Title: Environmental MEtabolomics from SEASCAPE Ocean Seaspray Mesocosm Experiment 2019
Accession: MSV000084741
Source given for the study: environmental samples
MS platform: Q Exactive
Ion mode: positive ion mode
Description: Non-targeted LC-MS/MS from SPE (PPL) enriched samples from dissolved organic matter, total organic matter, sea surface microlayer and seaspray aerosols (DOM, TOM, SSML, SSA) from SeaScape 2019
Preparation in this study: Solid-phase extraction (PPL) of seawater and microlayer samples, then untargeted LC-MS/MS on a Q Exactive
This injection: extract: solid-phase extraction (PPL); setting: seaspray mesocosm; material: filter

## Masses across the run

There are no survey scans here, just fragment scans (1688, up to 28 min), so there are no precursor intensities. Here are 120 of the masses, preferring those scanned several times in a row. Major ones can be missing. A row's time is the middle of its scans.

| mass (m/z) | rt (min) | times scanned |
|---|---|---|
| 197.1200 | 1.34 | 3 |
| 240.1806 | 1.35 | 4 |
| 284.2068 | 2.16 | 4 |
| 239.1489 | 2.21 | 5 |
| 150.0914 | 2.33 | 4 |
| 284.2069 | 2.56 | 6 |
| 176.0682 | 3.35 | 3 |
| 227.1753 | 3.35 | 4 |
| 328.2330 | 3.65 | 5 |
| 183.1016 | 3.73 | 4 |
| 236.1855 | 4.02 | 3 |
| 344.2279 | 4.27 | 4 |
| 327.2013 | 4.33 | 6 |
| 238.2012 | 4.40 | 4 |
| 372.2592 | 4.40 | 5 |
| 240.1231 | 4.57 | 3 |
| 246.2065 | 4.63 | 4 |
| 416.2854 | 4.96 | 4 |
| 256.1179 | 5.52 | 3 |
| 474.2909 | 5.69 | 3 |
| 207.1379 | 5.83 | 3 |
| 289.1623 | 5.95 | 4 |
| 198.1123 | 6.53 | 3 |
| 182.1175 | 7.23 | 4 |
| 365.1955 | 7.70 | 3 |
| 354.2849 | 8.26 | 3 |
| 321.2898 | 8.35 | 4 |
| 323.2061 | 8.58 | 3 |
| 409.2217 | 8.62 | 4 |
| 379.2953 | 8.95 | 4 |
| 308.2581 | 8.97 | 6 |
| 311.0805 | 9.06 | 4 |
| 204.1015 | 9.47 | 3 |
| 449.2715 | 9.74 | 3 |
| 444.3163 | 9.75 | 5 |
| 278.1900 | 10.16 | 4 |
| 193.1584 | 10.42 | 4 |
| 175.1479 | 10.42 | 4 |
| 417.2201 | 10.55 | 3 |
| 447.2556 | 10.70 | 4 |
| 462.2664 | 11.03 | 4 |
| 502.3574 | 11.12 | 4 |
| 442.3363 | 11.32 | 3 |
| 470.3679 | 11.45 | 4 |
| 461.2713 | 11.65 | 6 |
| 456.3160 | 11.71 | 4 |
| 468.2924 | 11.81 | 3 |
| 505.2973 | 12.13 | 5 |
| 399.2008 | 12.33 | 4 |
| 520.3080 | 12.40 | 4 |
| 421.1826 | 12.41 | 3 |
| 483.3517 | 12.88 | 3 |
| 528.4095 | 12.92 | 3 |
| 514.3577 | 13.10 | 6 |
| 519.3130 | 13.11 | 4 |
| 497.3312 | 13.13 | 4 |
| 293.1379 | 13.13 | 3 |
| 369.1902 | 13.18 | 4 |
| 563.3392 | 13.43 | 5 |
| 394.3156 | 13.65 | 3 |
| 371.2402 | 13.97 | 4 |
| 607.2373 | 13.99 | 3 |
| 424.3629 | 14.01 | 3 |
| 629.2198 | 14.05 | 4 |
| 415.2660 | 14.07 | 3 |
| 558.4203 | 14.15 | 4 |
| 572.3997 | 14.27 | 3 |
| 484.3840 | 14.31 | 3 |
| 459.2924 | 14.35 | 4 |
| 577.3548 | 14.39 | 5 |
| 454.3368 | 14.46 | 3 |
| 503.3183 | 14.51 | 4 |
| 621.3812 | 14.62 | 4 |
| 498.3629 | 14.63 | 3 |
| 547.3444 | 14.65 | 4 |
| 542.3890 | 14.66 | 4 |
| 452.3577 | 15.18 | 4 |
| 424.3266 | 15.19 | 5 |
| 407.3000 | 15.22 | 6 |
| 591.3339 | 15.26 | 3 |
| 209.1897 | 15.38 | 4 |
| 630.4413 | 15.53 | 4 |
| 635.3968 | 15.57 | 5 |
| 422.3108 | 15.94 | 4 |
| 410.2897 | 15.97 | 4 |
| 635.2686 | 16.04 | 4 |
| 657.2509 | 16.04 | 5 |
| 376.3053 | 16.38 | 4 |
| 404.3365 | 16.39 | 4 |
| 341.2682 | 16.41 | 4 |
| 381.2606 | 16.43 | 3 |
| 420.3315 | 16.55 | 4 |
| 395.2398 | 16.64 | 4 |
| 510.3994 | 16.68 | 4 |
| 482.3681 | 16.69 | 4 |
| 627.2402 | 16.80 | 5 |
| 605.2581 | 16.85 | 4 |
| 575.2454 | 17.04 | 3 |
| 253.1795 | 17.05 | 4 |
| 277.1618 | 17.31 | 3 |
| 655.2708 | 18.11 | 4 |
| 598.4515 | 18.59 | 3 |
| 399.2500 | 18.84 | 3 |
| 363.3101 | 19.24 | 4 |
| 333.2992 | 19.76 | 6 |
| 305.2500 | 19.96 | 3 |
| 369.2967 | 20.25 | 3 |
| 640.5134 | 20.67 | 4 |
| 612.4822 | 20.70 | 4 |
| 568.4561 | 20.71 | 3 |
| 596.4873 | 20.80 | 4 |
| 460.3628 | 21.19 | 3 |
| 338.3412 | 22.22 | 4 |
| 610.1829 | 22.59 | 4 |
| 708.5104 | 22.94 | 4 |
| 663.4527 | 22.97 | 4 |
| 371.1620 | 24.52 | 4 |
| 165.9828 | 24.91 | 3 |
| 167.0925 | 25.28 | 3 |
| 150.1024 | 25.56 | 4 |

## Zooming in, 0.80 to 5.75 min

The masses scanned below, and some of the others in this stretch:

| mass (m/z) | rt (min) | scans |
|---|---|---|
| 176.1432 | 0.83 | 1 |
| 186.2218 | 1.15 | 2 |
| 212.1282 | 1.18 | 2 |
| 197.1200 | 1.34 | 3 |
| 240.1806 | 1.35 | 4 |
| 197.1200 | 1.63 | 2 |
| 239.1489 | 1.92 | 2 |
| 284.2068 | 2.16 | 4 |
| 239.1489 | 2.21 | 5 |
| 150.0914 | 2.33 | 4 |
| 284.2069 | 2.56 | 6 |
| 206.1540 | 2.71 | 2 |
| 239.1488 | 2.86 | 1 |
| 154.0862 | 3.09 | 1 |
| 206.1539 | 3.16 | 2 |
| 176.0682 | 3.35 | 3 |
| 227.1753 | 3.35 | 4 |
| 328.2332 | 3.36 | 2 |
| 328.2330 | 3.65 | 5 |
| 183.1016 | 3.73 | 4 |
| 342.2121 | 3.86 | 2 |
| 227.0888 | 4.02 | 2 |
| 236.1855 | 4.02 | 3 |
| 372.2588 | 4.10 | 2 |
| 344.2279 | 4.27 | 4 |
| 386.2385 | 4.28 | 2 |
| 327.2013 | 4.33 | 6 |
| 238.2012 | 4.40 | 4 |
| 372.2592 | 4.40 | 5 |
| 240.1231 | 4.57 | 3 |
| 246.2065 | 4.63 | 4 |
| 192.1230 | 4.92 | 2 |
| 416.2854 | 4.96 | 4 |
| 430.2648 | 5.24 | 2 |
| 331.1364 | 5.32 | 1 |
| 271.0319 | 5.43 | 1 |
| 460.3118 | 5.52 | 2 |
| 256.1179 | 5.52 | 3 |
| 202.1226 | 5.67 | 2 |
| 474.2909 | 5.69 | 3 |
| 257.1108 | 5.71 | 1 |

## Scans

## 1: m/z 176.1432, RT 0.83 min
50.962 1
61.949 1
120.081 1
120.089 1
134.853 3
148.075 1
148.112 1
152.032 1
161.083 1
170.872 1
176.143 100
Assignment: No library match. No confident formula. Precursor loses C2H4 to 148.112, C4H8 to 120.081. By mass alone: 148.112 C10H14N+, 120.081 C8H10N+. Possible markers: 120.081 (phenylalanine immonium).

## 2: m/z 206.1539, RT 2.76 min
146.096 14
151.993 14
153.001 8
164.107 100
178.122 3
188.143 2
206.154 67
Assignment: Fragments: 164.107 C10H14NO+, 146.096 C10H12N+. The ion is C13H20NO+.

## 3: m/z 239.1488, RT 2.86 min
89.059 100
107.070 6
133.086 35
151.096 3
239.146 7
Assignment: Fragment formulas: 133.086 C6H13O3+, 107.070 C4H11O3+, 89.059 C4H9O2+. The ion is C10H23O6+. Class: Organooxygen compounds. Possibly formed in the source.

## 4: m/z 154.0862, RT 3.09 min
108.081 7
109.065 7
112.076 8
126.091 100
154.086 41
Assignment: Peaks explained: 126.091 C7H12NO+, 112.076 C6H10NO+, 109.065 C7H9O+, 108.081 C7H10N+. The ion is C8H12NO2+.

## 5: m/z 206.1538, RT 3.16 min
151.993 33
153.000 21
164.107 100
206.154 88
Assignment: The ion is C13H20NO+.

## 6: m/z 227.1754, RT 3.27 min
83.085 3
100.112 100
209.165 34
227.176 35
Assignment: Peaks explained: 209.165 C12H21N2O+, 100.112 C6H14N+. The ion is C12H23N2O2+.

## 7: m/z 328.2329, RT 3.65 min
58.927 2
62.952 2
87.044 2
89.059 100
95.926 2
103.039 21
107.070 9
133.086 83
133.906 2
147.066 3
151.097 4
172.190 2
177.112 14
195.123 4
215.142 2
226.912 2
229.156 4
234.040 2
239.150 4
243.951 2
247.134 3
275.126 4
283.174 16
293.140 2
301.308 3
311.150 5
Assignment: Fragments: 133.086 C6H13O3+, 103.039 C4H7O3+, 89.059 C4H9O2+. Ion C14H34NO7+, likely [M+NH4]+ of C14H30O7; structure open. Class: Organooxygen compounds.
Ranked candidates for C14H30O7 [M+NH4]+:
48% CCOCCOCCOCCOCCOCCOCCO
3% CCC(O)COCCOCCOCCOCCOCCO
49% not listed

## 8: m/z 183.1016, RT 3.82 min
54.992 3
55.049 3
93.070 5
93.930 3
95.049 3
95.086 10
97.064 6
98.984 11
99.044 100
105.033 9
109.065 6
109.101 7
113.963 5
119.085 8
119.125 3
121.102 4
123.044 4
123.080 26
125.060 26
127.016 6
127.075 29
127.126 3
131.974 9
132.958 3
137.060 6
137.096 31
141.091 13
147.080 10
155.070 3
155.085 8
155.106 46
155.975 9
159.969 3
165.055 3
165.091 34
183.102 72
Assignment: Assigned product ions: 165.091 C10H13O2+, 155.106 C9H15O2+, 99.044 C5H7O2+. The ion is C10H15O3+.

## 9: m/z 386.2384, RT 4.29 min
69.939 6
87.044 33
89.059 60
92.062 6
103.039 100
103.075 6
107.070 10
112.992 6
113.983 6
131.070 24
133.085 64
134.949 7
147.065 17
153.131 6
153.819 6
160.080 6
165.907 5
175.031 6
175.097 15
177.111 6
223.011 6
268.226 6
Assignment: Ion C16H36NO9+, likely [M+NH4]+ of C16H32O9; structure open. Class: Carboxylic acids and derivatives.
Ranked candidates for C16H32O9 [M+NH4]+:
47% CCOC(=O)COCCOCCOCCOCCOCCOCCO
4% COC(=O)CCOCCOCCOCCOCCOCCOCCO
3% OCCOCCOCCOC=COCCOCCOCCOCCO (in silico)
46% not listed

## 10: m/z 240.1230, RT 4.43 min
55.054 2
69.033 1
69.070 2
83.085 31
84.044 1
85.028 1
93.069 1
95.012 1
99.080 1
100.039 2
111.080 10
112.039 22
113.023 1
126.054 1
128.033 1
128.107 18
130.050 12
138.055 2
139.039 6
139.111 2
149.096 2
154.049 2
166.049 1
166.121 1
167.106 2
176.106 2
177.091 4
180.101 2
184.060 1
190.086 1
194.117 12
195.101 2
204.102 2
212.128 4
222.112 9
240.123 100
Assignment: Peaks explained: 194.117 C11H16NO2+, 130.050 C5H8NO3+, 128.107 C7H14NO+, 112.039 C5H6NO2+, 111.080 C7H11O+, 83.085 C6H11+. The ion is C12H18NO4+.

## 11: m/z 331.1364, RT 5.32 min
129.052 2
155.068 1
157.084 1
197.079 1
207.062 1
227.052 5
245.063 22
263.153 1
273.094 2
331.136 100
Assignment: Peaks explained: 245.063 C8H14NaO7+, 227.052 C8H12NaO6+, 129.052 C4H10NaO3+. Ion C13H24NaO8+, likely [M+Na]+ of C13H24O8; structure open.

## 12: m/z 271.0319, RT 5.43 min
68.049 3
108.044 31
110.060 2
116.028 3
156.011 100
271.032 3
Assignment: Neutral formula C9H10N4O2S2 ([M+H]+); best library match sulfamethizole, SMILES c1cc(N)ccc1S(=O)(=O)Nc1nnc(C)s1. Belongs to Benzenoids > Benzene and substituted derivatives.

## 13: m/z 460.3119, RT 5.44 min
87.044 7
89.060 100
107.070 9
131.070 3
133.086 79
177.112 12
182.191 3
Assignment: Assigned product ions: 133.086 C6H13O3+, 89.060 C4H9O2+. Ion C20H46NO10+, likely [M+NH4]+ of C20H42O10; structure open. Class: Organooxygen compounds.
Ranked candidates for C20H42O10 [M+NH4]+:
48% OCCOCCOCCOCCOCCCCOCCOCCOCCOCCO
8% PEG-10EO, CCOCCOCCOCCOCCOCCOCCOCCOCCOCCO
44% not listed

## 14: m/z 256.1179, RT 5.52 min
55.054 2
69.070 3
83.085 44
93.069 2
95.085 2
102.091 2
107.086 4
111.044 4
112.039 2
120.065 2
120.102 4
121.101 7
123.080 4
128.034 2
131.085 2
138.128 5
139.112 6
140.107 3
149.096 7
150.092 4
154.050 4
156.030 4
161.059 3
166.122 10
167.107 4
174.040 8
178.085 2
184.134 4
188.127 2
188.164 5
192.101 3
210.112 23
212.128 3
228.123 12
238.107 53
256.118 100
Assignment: Peaks explained: 238.107 C12H16NO4+, 228.123 C11H18NO4+, 210.112 C11H16NO3+, 83.085 C6H11+. Ion C12H18NO5+, likely [M+H]+ of C12H17NO5; structure open.
Ranked candidates for C12H17NO5 [M+H]+:
10% Rubrobramide, CC(C)CC12NC(=O)C3(O)C(=O)CC(C)(OC13)O2
90% not listed

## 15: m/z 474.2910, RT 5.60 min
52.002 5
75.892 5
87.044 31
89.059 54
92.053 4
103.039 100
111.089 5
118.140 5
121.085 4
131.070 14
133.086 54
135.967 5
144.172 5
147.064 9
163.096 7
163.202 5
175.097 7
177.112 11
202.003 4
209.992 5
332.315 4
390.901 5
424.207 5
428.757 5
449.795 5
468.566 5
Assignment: Ion C20H44NO11+, likely [M+NH4]+ of C20H40O11; structure open.
Ranked candidates for C20H40O11 [M+NH4]+:
19% CCOC(=O)COCCOCCOCCOCCOCCOCCOCCOCCO (in silico)
81% not listed

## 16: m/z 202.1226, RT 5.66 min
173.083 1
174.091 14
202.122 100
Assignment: The ion is C13H16NO+.
Ranked candidates for C13H15NO [M+H]+:
26% 6-ethoxy-2,4-dimethylquinoline, CCOc1ccc2nc(C)cc(C)c2c1
74% not listed

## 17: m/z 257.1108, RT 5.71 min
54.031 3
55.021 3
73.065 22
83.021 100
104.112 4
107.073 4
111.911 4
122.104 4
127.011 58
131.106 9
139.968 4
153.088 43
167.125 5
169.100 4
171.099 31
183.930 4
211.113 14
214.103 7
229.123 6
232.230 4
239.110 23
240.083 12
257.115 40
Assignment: Peaks explained: 171.099 C7H16NaO3+, 153.088 C7H14NaO2+, 131.106 C7H15O2+, 127.011 C2H4N2NaO3+, 73.065 C4H9O+. Ion C9H18N2NaO5+, likely [M+Na]+ of C9H18N2O5; structure open. Class: Carboxylic acids and derivatives.

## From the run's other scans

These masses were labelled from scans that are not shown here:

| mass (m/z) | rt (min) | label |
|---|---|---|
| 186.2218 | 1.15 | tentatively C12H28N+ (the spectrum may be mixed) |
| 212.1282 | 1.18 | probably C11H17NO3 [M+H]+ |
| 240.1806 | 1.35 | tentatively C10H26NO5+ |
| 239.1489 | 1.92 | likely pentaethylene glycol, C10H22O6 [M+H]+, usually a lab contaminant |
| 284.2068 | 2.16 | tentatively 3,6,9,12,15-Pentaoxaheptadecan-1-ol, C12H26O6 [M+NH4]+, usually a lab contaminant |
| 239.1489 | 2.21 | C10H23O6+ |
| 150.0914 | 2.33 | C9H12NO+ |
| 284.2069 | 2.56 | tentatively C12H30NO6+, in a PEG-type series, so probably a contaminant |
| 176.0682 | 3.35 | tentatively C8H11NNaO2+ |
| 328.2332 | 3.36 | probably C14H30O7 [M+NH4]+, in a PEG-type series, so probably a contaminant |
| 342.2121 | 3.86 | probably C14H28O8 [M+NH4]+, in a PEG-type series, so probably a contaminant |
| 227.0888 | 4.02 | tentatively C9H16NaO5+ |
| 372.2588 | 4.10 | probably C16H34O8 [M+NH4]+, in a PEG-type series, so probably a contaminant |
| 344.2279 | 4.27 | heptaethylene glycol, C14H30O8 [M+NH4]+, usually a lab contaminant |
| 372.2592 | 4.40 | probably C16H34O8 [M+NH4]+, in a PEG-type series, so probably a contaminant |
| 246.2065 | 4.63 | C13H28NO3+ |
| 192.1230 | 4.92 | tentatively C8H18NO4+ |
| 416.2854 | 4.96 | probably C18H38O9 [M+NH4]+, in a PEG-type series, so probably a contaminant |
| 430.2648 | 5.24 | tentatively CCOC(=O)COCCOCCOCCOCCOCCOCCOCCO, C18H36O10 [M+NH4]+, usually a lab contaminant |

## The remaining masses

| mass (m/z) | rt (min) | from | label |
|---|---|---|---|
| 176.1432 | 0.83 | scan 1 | unlabelled |
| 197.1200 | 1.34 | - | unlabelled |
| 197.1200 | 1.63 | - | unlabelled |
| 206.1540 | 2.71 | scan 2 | C13H20NO+ |
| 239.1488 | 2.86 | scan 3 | C10H23O6+ |
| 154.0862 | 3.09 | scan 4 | C8H12NO2+ |
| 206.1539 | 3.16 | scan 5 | C13H20NO+ |
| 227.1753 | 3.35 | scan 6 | C12H23N2O2+ |
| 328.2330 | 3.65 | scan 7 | probably C14H30O7 [M+NH4]+, in a PEG-type series, so probably a contaminant |
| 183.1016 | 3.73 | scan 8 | C10H15O3+ |
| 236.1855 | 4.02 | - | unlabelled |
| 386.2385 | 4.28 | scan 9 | probably C16H32O9 [M+NH4]+, in a PEG-type series, so probably a contaminant |
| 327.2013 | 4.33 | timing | probably [M+H]+ of the molecule that gives 344.2279 (heptaethylene glycol), usually a lab contaminant |
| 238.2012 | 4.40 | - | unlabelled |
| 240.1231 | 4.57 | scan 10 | C12H18NO4+ |
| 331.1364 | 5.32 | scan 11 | probably C13H24O8 [M+Na]+ |
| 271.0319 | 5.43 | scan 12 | putatively sulfamethizole, C9H10N4O2S2 [M+H]+, often an added standard |
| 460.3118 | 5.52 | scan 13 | probably C20H42O10 [M+NH4]+, in a PEG-type series, so probably a contaminant |
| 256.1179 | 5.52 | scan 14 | probably C12H17NO5 [M+H]+ |
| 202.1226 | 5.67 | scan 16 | C13H16NO+ |
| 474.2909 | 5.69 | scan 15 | probably C20H40O11 [M+NH4]+, in a PEG-type series, so probably a contaminant |
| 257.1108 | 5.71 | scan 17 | probably C9H18N2O5 [M+Na]+ |

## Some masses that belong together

- At 4.27 min, 2 masses probably come from one molecule, heptaethylene glycol (C14H30O8), usually a lab contaminant: 344.2279 [M+NH4]+ and 327.2013 [M+H]+.